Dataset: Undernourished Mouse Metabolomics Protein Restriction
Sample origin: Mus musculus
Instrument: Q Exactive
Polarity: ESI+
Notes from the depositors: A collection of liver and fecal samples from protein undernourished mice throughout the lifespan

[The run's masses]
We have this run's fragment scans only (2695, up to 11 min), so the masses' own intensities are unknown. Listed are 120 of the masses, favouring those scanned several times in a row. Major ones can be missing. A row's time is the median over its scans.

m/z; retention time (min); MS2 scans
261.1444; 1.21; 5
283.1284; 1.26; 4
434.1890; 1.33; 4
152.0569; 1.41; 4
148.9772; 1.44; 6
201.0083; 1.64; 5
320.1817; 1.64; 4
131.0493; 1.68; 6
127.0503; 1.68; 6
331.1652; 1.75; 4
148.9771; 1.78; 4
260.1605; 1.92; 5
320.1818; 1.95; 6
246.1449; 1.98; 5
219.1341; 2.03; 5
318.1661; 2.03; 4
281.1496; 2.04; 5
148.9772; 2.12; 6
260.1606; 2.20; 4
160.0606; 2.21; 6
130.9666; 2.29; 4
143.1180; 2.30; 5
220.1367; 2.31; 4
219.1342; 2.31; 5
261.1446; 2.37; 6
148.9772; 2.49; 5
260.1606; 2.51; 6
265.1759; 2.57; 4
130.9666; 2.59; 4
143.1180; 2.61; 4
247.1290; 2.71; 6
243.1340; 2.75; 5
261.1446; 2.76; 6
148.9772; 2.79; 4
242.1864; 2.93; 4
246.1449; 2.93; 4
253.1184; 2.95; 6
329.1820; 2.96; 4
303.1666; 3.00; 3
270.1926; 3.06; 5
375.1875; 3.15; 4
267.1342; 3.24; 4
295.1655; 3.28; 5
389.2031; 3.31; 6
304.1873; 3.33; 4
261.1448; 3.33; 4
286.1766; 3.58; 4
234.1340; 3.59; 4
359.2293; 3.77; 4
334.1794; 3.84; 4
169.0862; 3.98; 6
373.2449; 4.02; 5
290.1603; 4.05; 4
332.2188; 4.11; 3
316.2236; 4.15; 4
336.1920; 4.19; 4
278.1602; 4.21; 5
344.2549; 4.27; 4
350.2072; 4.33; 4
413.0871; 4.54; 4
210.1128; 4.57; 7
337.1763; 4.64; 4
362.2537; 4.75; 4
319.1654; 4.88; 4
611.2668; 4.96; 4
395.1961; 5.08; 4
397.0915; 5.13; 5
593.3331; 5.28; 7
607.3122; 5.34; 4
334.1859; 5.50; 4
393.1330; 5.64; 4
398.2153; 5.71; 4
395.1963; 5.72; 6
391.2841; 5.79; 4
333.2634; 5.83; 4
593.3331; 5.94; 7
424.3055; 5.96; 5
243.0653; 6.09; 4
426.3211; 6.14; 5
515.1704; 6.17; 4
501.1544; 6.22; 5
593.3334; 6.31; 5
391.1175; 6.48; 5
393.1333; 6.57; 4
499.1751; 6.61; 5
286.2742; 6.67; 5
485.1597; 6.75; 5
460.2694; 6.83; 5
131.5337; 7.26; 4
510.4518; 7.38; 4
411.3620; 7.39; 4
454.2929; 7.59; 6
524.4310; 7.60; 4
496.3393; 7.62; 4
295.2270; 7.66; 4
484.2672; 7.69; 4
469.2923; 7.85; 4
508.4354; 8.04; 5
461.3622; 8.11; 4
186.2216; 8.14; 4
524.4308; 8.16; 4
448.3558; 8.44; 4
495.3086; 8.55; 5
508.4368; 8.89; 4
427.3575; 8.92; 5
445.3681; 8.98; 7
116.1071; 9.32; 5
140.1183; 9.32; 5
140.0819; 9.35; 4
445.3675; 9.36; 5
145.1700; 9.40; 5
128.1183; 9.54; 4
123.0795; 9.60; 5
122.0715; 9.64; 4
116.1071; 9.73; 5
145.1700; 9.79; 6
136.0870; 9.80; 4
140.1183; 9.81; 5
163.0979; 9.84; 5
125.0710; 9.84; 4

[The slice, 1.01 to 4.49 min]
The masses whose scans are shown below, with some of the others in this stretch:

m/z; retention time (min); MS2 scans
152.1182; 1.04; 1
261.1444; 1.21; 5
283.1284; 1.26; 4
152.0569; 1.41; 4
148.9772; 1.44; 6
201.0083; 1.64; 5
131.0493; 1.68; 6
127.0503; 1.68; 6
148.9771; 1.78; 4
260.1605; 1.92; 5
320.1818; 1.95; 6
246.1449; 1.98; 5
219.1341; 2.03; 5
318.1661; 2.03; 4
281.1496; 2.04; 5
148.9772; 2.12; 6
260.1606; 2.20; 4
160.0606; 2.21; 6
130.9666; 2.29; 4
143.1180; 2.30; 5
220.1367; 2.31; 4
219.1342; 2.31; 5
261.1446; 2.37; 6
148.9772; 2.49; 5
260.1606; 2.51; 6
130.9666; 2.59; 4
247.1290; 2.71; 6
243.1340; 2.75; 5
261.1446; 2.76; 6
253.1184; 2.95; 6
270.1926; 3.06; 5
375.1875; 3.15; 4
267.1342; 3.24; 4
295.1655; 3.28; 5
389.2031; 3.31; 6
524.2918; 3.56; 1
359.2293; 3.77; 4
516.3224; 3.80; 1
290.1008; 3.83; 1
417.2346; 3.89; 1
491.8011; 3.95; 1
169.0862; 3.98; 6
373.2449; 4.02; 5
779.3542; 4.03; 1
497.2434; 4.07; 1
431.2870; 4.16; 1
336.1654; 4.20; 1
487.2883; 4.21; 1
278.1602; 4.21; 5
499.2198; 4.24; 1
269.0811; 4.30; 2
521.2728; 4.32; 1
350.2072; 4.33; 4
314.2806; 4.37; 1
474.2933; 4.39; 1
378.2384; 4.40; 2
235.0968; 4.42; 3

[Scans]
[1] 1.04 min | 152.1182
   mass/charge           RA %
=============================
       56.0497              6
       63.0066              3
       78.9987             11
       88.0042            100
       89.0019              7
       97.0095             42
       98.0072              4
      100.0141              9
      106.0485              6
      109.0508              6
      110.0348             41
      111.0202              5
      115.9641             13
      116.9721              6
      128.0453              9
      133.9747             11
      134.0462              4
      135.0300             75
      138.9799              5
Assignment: Tentative composition C8H14N3+. Another ion of the same compound would help confirm this.

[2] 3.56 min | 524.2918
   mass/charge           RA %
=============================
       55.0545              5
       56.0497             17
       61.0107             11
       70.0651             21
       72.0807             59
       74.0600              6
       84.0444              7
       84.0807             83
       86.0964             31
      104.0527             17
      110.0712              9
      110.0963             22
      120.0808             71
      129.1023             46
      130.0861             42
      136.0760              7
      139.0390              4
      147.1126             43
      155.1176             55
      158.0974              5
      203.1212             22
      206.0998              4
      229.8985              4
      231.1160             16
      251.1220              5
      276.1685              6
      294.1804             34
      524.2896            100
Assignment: Low-mass fragments fit 147.1126 C6H15N2O2+, 136.0760 C8H10NO+, 129.1023 C6H13N2O+, 120.0808 C8H10N+, 110.0963 C7H12N+, 110.0712 C5H8N3+, 86.0964 C5H12N+, 84.0807 C5H10N+, 84.0444 C4H6NO+, 74.0600 C3H8NO+, 72.0807 C4H10N+, 70.0651 C4H8N+, 56.0497 C3H6N+, 55.0545 C4H7+. Possible markers: 120.0808 (phenylalanine immonium), 86.0964 (leucine or isoleucine immonium), 84.0807 (lysine or pipecolate immonium).

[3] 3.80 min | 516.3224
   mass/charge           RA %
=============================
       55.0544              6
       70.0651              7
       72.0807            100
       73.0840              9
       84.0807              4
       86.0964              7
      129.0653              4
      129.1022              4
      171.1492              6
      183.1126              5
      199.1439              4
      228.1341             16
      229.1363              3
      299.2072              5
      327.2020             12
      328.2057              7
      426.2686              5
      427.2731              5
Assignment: C23H43N6O7+; most likely C23H42N6O7 as [M+H]+. No structure assigned. Class: Carboxylic acids and derivatives. What was isolated is the M+1 isotope of that ion.

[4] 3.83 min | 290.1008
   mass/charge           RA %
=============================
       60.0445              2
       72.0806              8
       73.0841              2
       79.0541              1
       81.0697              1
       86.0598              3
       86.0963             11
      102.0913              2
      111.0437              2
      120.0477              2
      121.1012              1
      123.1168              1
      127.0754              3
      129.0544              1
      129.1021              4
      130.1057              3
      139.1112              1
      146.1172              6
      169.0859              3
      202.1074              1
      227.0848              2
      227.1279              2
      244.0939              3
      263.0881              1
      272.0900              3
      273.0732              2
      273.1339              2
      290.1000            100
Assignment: Neutral losses: NH3 to 273.0732, H2O to 272.0900. Low-mass fragments fit 129.1021 C6H13N2O+, 127.0754 C7H11O2+, 123.1168 C9H15+, 121.1012 C9H13+, 102.0913 C5H12NO+, 86.0963 C5H12N+, 86.0598 C4H8NO+, 81.0697 C6H9+, 79.0541 C6H7+, 72.0806 C4H10N+, 60.0445 C2H6NO+. Possible markers: 86.0963 (leucine or isoleucine immonium). Formula candidates: C13H17NNaO5+ 0.10.

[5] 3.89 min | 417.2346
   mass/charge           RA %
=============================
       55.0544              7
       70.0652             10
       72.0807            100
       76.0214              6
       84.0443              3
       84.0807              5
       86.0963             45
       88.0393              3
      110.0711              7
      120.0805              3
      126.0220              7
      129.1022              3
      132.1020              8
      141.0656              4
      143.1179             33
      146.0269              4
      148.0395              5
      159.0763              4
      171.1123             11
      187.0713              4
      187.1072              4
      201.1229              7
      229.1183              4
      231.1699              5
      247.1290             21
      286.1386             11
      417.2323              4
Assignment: C18H33N4O7+; most likely C18H32N4O7 as [M+H]+. No structure assigned. A better scan would help confirm this.
Peak assignments:
m/z 55.0544 C4H7+
m/z 70.0652 C4H8N+
m/z 72.0807 C4H10N+
m/z 84.0807 C5H10N+
m/z 86.0963 C5H12N+
m/z 110.0711 C5H8N3+
m/z 132.1020 C6H14NO2+
m/z 141.0656 C6H9N2O2+
m/z 143.1179 C7H15N2O+
m/z 148.0395 C8H6NO2+
m/z 171.1123 C8H15N2O2+
m/z 187.0713 C7H11N2O4+
m/z 201.1229 C9H17N2O3+
m/z 229.1183 C10H17N2O4+ loss of C8H16N2O3
m/z 231.1699 C11H23N2O3+ loss of C7H10N2O4
m/z 247.1290 C10H19N2O5+ loss of C8H14N2O2
m/z 286.1386 C12H20N3O5+ loss of C6H13NO2
m/z 417.2323 precursor

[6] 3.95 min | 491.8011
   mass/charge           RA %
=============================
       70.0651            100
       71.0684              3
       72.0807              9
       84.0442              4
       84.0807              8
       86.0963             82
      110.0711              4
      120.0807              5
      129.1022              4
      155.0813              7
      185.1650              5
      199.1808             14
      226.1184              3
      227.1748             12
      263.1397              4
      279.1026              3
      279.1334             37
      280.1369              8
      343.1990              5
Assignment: Low-mass fragments fit 86.0963 C5H12N+, 84.0807 C5H10N+, 72.0807 C4H10N+, 70.0651 C4H8N+. Possible markers: 86.0963 (leucine or isoleucine immonium), 70.0651 (proline immonium).

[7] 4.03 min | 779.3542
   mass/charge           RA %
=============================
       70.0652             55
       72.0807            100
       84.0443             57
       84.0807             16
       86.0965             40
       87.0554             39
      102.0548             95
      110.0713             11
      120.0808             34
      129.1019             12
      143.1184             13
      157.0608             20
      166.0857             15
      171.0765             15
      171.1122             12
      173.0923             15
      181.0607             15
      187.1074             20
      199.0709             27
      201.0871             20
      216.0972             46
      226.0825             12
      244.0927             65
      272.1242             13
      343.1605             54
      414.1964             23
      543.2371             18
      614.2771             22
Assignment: Low-mass fragments fit 171.0765 C7H11N2O3+, 157.0608 C6H9N2O3+, 143.1184 C7H15N2O+, 120.0808 C8H10N+, 102.0548 C4H8NO2+, 87.0554 C3H7N2O+, 86.0965 C5H12N+, 84.0807 C5H10N+, 84.0443 C4H6NO+, 72.0807 C4H10N+, 70.0652 C4H8N+. Possible markers: 120.0808 (phenylalanine immonium), 86.0965 (leucine or isoleucine immonium), 84.0807 (lysine or pipecolate immonium).

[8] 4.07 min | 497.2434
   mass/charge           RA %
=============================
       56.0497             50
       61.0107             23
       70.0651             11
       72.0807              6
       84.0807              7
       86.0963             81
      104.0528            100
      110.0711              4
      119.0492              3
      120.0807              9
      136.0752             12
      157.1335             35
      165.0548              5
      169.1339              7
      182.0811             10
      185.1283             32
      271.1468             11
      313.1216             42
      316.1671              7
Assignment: C23H37N4O6S+; most likely C23H36N4O6S as [M+H]+. No structure assigned. Class: Polypeptides.
Peak assignments:
m/z 56.0497 C3H6N+
m/z 61.0107 C2H5S+
m/z 70.0651 C4H8N+
m/z 72.0807 C4H10N+
m/z 84.0807 C5H10N+
m/z 86.0963 C5H12N+
m/z 104.0528 C4H10NS+
m/z 110.0711 C5H8N3+
m/z 120.0807 C8H10N+
m/z 136.0752 C8H10NO+
m/z 157.1335 C8H17N2O+
m/z 165.0548 C9H9O3+
m/z 169.1339 C9H17N2O+
m/z 182.0811 C9H12NO3+
m/z 185.1283 C9H17N2O2+
m/z 313.1216 C14H21N2O4S+ loss of C9H16N2O2

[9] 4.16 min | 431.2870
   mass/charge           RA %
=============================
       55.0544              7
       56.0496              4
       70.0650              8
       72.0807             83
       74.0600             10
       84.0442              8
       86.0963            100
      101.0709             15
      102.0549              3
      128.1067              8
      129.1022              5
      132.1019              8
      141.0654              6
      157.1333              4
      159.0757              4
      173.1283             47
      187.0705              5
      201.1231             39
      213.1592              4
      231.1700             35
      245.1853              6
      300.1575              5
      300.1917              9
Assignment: C20H39N4O6+; most likely C20H38N4O6 as [M+H]+. No structure assigned.
Peak assignments:
m/z 55.0544 C4H7+
m/z 70.0650 C4H8N+
m/z 72.0807 C4H10N+
m/z 74.0600 C3H8NO+
m/z 84.0442 C4H6NO+
m/z 86.0963 C5H12N+
m/z 101.0709 C4H9N2O+
m/z 128.1067 C7H14NO+
m/z 129.1022 C6H13N2O+
m/z 132.1019 C6H14NO2+
m/z 141.0654 C6H9N2O2+
m/z 157.1333 C8H17N2O+
m/z 173.1283 C8H17N2O2+
m/z 187.0705 C7H11N2O4+
m/z 201.1231 C9H17N2O3+
m/z 213.1592 C11H21N2O2+
m/z 231.1700 C11H23N2O3+
m/z 245.1853 C12H25N2O3+ loss of C8H14N2O3
m/z 300.1917 C14H26N3O4+ loss of C6H13NO2

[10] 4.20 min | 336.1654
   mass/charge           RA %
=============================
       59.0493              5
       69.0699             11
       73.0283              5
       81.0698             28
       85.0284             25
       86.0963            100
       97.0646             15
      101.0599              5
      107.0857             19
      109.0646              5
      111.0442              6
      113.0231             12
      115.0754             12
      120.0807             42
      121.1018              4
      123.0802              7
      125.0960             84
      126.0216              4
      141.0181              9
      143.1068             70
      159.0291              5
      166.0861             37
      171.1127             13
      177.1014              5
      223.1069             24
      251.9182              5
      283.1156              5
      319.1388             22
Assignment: Composition C14H26NO8+; not identified further.
Peak assignments:
m/z 59.0493 C3H7O+
m/z 69.0699 C5H9+
m/z 73.0283 C3H5O2+
m/z 81.0698 C6H9+
m/z 85.0284 C4H5O2+
m/z 97.0646 C6H9O+
m/z 101.0599 C5H9O2+
m/z 107.0857 C8H11+
m/z 109.0646 C7H9O+
m/z 111.0442 C6H7O2+
m/z 113.0231 C5H5O3+
m/z 115.0754 C6H11O2+
m/z 121.1018 C9H13+
m/z 123.0802 C8H11O+
m/z 125.0960 C8H13O+
m/z 141.0181 C6H5O4+
m/z 143.1068 C8H15O2+ loss of C6H11NO6
m/z 159.0291 C6H7O5+ loss of C8H19NO3
m/z 166.0861 C9H12NO2+
m/z 319.1388 C14H23O8+ loss of NH3

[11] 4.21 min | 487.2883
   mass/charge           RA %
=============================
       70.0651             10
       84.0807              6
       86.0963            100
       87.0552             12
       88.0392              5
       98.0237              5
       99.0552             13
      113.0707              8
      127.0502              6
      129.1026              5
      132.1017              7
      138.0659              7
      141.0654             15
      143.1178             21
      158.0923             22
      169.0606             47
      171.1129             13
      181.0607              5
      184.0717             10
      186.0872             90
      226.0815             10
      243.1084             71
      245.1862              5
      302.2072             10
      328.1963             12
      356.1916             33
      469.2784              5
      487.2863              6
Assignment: C21H39N6O7+; most likely C21H38N6O7 as [M+H]+. No structure assigned.
Peak assignments:
m/z 70.0651 C4H8N+
m/z 84.0807 C5H10N+
m/z 86.0963 C5H12N+
m/z 87.0552 C3H7N2O+
m/z 88.0392 C3H6NO2+
m/z 98.0237 C4H4NO2+
m/z 99.0552 C4H7N2O+
m/z 113.0707 C5H9N2O+
m/z 127.0502 C5H7N2O2+
m/z 129.1026 C6H13N2O+
m/z 132.1017 C6H14NO2+
m/z 138.0659 C6H8N3O+
m/z 141.0654 C6H9N2O2+
m/z 143.1178 C7H15N2O+
m/z 158.0923 C6H12N3O2+
m/z 169.0606 C7H9N2O3+
m/z 171.1129 C8H15N2O2+
m/z 181.0607 C8H9N2O3+
m/z 184.0717 C7H10N3O3+
m/z 186.0872 C7H12N3O3+
m/z 226.0815 C9H12N3O4+
m/z 243.1084 C9H15N4O4+
m/z 245.1862 C12H25N2O3+
m/z 302.2072 C14H28N3O4+ loss of C7H11N3O3
m/z 328.1963 C14H26N5O4+ loss of C7H13NO3
m/z 356.1916 C15H26N5O5+ loss of C6H13NO2
m/z 469.2784 C21H37N6O6+ loss of H2O
m/z 487.2863 precursor

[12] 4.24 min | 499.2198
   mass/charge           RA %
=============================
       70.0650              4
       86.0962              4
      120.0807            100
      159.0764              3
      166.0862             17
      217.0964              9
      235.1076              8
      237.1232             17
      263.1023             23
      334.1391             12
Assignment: C25H31N4O7+; most likely C25H30N4O7 as [M+H]+. No structure assigned. Class: Polypeptides.
Chance of each structure for C25H30N4O7 [M+H]+:
CC(NC(=O)C(CC(=O)O)NC(=O)C(N)Cc1ccccc1)C(=O)NC(Cc1ccccc1)C(=O)O (in silico) 21%
something else 79%
Peak assignments:
m/z 70.0650 C4H8N+
m/z 86.0962 C5H12N+
m/z 120.0807 C8H10N+
m/z 166.0862 C9H12NO2+
m/z 217.0964 C12H13N2O2+
m/z 235.1076 C12H15N2O3+
m/z 237.1232 C12H17N2O3+
m/z 263.1023 C13H15N2O4+
m/z 334.1391 C16H20N3O5+ loss of C9H11NO2

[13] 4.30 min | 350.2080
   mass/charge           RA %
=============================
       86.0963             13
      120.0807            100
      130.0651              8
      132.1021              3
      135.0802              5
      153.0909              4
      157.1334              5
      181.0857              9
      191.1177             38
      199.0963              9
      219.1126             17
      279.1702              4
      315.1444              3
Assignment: C18H28N3O4+; most likely C18H27N3O4 as [M+H]+. No structure assigned.
Chance of each structure for C18H27N3O4 [M+H]+:
Ala-Phe-Leu, CC(C)CC(NC(=O)C(Cc1ccccc1)NC(=O)C(C)N)C(=O)O 8%
Ala-Phe-Ile, CCC(C)C(NC(=O)C(Cc1ccccc1)NC(=O)C(C)N)C(=O)O 4%
something else 88%
Peak assignments:
m/z 86.0963 C5H12N+
m/z 120.0807 C8H10N+
m/z 130.0651 C9H8N+
m/z 135.0802 C9H11O+
m/z 153.0909 C9H13O2+ loss of C9H15N3O2
m/z 157.1334 C8H17N2O+ loss of C10H11NO3
m/z 181.0857 C10H13O3+ loss of C8H15N3O
m/z 191.1177 C11H15N2O+ loss of C7H13NO3
m/z 199.0963 C10H15O4+ loss of C8H13N3
m/z 219.1126 C12H15N2O2+ loss of C6H13NO2
m/z 279.1702 C15H23N2O3+ loss of C3H5NO

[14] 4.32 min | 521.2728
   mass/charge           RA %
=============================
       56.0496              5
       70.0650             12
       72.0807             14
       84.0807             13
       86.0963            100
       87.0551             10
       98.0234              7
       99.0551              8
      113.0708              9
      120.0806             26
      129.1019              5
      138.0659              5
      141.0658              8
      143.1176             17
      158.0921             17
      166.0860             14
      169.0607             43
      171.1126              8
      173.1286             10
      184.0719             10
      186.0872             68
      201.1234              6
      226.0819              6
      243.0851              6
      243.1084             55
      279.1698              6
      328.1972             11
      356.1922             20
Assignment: Low-mass fragments fit 173.1286 C8H17N2O2+, 169.0607 C7H9N2O3+, 158.0921 C6H12N3O2+, 141.0658 C6H9N2O2+, 138.0659 C6H8N3O+, 120.0806 C8H10N+, 113.0708 C5H9N2O+, 99.0551 C4H7N2O+, 98.0234 C4H4NO2+, 87.0551 C3H7N2O+, 86.0963 C5H12N+, 84.0807 C5H10N+, 72.0807 C4H10N+, 70.0650 C4H8N+, 56.0496 C3H6N+. Possible markers: 120.0806 (phenylalanine immonium).

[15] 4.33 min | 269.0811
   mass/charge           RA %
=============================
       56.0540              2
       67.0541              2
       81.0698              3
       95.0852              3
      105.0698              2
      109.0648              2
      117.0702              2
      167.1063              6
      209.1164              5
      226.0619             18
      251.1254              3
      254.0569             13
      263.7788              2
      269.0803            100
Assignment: Composition C16H13O4+; not identified further.
Peak assignments:
m/z 67.0541 C5H7+
m/z 105.0698 C8H9+ loss of C8H4O4
m/z 117.0702 C9H9+ loss of C7H4O4
m/z 226.0619 C14H10O3+•
m/z 254.0569 C15H10O4+•
m/z 269.0803 precursor

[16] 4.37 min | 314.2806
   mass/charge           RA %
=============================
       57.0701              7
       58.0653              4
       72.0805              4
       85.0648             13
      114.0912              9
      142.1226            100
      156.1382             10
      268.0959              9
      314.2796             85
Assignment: C17H36N3O2+; most likely C17H35N3O2 as [M+H]+. No structure assigned.
Peak assignments:
m/z 57.0701 C4H9+
m/z 85.0648 C5H9O+
m/z 114.0912 C6H12NO+
m/z 142.1226 C8H16NO+ loss of C9H20N2O
m/z 156.1382 C9H18NO+ loss of C8H18N2O
m/z 314.2796 precursor

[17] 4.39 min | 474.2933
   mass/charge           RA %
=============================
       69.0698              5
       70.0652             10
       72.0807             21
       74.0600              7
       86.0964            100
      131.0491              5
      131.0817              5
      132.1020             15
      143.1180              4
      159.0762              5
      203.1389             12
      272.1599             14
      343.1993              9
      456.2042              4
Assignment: Tentative composition C21H40N5O7+. Another ion of the same compound would help confirm this.
Peak assignments:
m/z 69.0698 C5H9+
m/z 70.0652 C4H8N+
m/z 72.0807 C4H10N+
m/z 74.0600 C3H8NO+
m/z 86.0964 C5H12N+
m/z 131.0491 C9H7O+
m/z 131.0817 C5H11N2O2+
m/z 132.1020 C6H14NO2+
m/z 143.1180 C7H15N2O+
m/z 159.0762 C6H11N2O3+
m/z 203.1389 C9H19N2O3+
m/z 272.1599 C12H22N3O4+

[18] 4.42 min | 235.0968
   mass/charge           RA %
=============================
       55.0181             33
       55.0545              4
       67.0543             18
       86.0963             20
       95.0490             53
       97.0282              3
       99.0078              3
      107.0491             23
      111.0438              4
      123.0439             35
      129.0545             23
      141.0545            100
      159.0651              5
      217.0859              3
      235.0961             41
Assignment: Formula only (level 4): ion C13H15O4+; adduct uncertain.
Peak assignments:
m/z 55.0181 C3H3O+ loss of C10H12O3
m/z 67.0543 C5H7+ loss of C8H8O4
m/z 95.0490 C6H7O+ loss of C7H8O3
m/z 107.0491 C7H7O+ loss of C6H8O3
m/z 111.0438 C6H7O2+ loss of C7H8O2
m/z 123.0439 C7H7O2+ loss of C6H8O2
m/z 129.0545 C6H9O3+ loss of C7H6O
m/z 141.0545 C7H9O3+ loss of C6H6O
m/z 159.0651 C7H11O4+ loss of C6H4
m/z 235.0961 precursor

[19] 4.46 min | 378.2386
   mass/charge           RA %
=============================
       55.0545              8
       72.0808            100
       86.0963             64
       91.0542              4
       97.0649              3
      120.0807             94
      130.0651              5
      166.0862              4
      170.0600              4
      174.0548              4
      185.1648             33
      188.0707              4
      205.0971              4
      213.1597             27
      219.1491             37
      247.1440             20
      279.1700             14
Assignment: [M+H]+ of C20H31N3O4; a weak lead is Val-Phe-Ile, CCC(C)C(NC(=O)C(Cc1ccccc1)NC(=O)C(N)C(C)C)C(=O)O or something close to it. Class: Polypeptides.
Peak assignments:
m/z 55.0545 C4H7+
m/z 72.0808 C4H10N+
m/z 86.0963 C5H12N+
m/z 120.0807 C8H10N+
m/z 130.0651 C9H8N+
m/z 166.0862 C9H12NO2+
m/z 185.1648 C10H21N2O+ loss of C10H11NO3
m/z 188.0707 C11H10NO2+ loss of C9H22N2O2
m/z 213.1597 C11H21N2O2+ loss of C9H11NO2
m/z 219.1491 C13H19N2O+ loss of C7H13NO3
m/z 247.1440 C14H19N2O2+ loss of C6H13NO2
m/z 279.1700 C15H23N2O3+ loss of C5H9NO

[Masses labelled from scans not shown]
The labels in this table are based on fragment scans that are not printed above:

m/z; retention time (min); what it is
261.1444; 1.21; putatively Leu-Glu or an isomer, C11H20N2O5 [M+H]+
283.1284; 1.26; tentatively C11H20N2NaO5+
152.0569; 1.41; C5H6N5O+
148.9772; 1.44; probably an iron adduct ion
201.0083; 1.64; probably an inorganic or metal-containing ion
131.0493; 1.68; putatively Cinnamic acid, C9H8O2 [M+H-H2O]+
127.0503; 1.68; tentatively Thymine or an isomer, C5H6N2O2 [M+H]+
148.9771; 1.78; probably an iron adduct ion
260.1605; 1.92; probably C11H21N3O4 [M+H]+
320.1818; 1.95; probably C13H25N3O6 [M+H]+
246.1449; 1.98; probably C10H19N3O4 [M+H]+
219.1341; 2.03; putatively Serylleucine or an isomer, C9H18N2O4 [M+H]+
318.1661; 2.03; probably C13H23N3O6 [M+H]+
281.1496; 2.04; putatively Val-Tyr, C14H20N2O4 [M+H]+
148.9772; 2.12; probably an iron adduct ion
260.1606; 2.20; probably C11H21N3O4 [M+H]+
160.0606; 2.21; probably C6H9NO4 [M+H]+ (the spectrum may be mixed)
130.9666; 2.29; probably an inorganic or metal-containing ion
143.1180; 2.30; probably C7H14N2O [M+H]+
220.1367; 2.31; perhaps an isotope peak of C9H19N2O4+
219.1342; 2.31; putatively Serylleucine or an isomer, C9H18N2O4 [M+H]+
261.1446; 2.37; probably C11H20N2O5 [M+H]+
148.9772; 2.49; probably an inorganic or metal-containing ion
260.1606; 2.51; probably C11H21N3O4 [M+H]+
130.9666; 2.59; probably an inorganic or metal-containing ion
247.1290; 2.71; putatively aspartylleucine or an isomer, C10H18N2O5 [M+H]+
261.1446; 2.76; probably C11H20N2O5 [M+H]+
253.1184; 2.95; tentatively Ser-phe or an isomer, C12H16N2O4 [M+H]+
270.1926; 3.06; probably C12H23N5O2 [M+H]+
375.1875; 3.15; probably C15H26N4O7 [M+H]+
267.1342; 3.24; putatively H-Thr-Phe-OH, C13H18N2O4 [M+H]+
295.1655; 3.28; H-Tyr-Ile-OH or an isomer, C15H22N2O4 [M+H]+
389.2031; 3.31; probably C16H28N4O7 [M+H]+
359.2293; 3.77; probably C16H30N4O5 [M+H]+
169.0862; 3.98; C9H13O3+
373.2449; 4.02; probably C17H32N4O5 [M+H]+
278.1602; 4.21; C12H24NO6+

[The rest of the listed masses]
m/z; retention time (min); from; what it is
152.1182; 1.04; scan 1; tentatively C8H14N3+
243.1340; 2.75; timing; probably [M+H-H2O]+ of the molecule that gives 261.1446 (C11H20N2O5)
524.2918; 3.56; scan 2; unknown
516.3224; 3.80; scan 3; perhaps an isotope peak of C23H43N6O7+
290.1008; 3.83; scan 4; unknown
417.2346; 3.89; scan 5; probably C18H32N4O7 [M+H]+
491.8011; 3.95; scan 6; unknown
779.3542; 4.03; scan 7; unknown
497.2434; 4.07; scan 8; probably C23H36N4O6S [M+H]+
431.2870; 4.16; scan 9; probably C20H38N4O6 [M+H]+
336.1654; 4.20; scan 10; C14H26NO8+
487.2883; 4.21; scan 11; probably C21H38N6O7 [M+H]+
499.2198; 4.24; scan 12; probably C25H30N4O7 [M+H]+
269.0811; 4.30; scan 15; C16H13O4+
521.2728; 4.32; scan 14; unknown
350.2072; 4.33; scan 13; probably C18H27N3O4 [M+H]+
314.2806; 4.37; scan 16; probably C17H35N3O2 [M+H]+
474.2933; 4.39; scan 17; tentatively C21H40N5O7+
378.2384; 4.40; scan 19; tentatively Val-Phe-Ile or an isomer, C20H31N3O4 [M+H]+
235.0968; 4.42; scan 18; C13H15O4+

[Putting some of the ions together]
- At 2.76 min, 2 masses probably come from one molecule, C11H20N2O5: 261.1446 [M+H]+ and 243.1340 [M+H-H2O]+.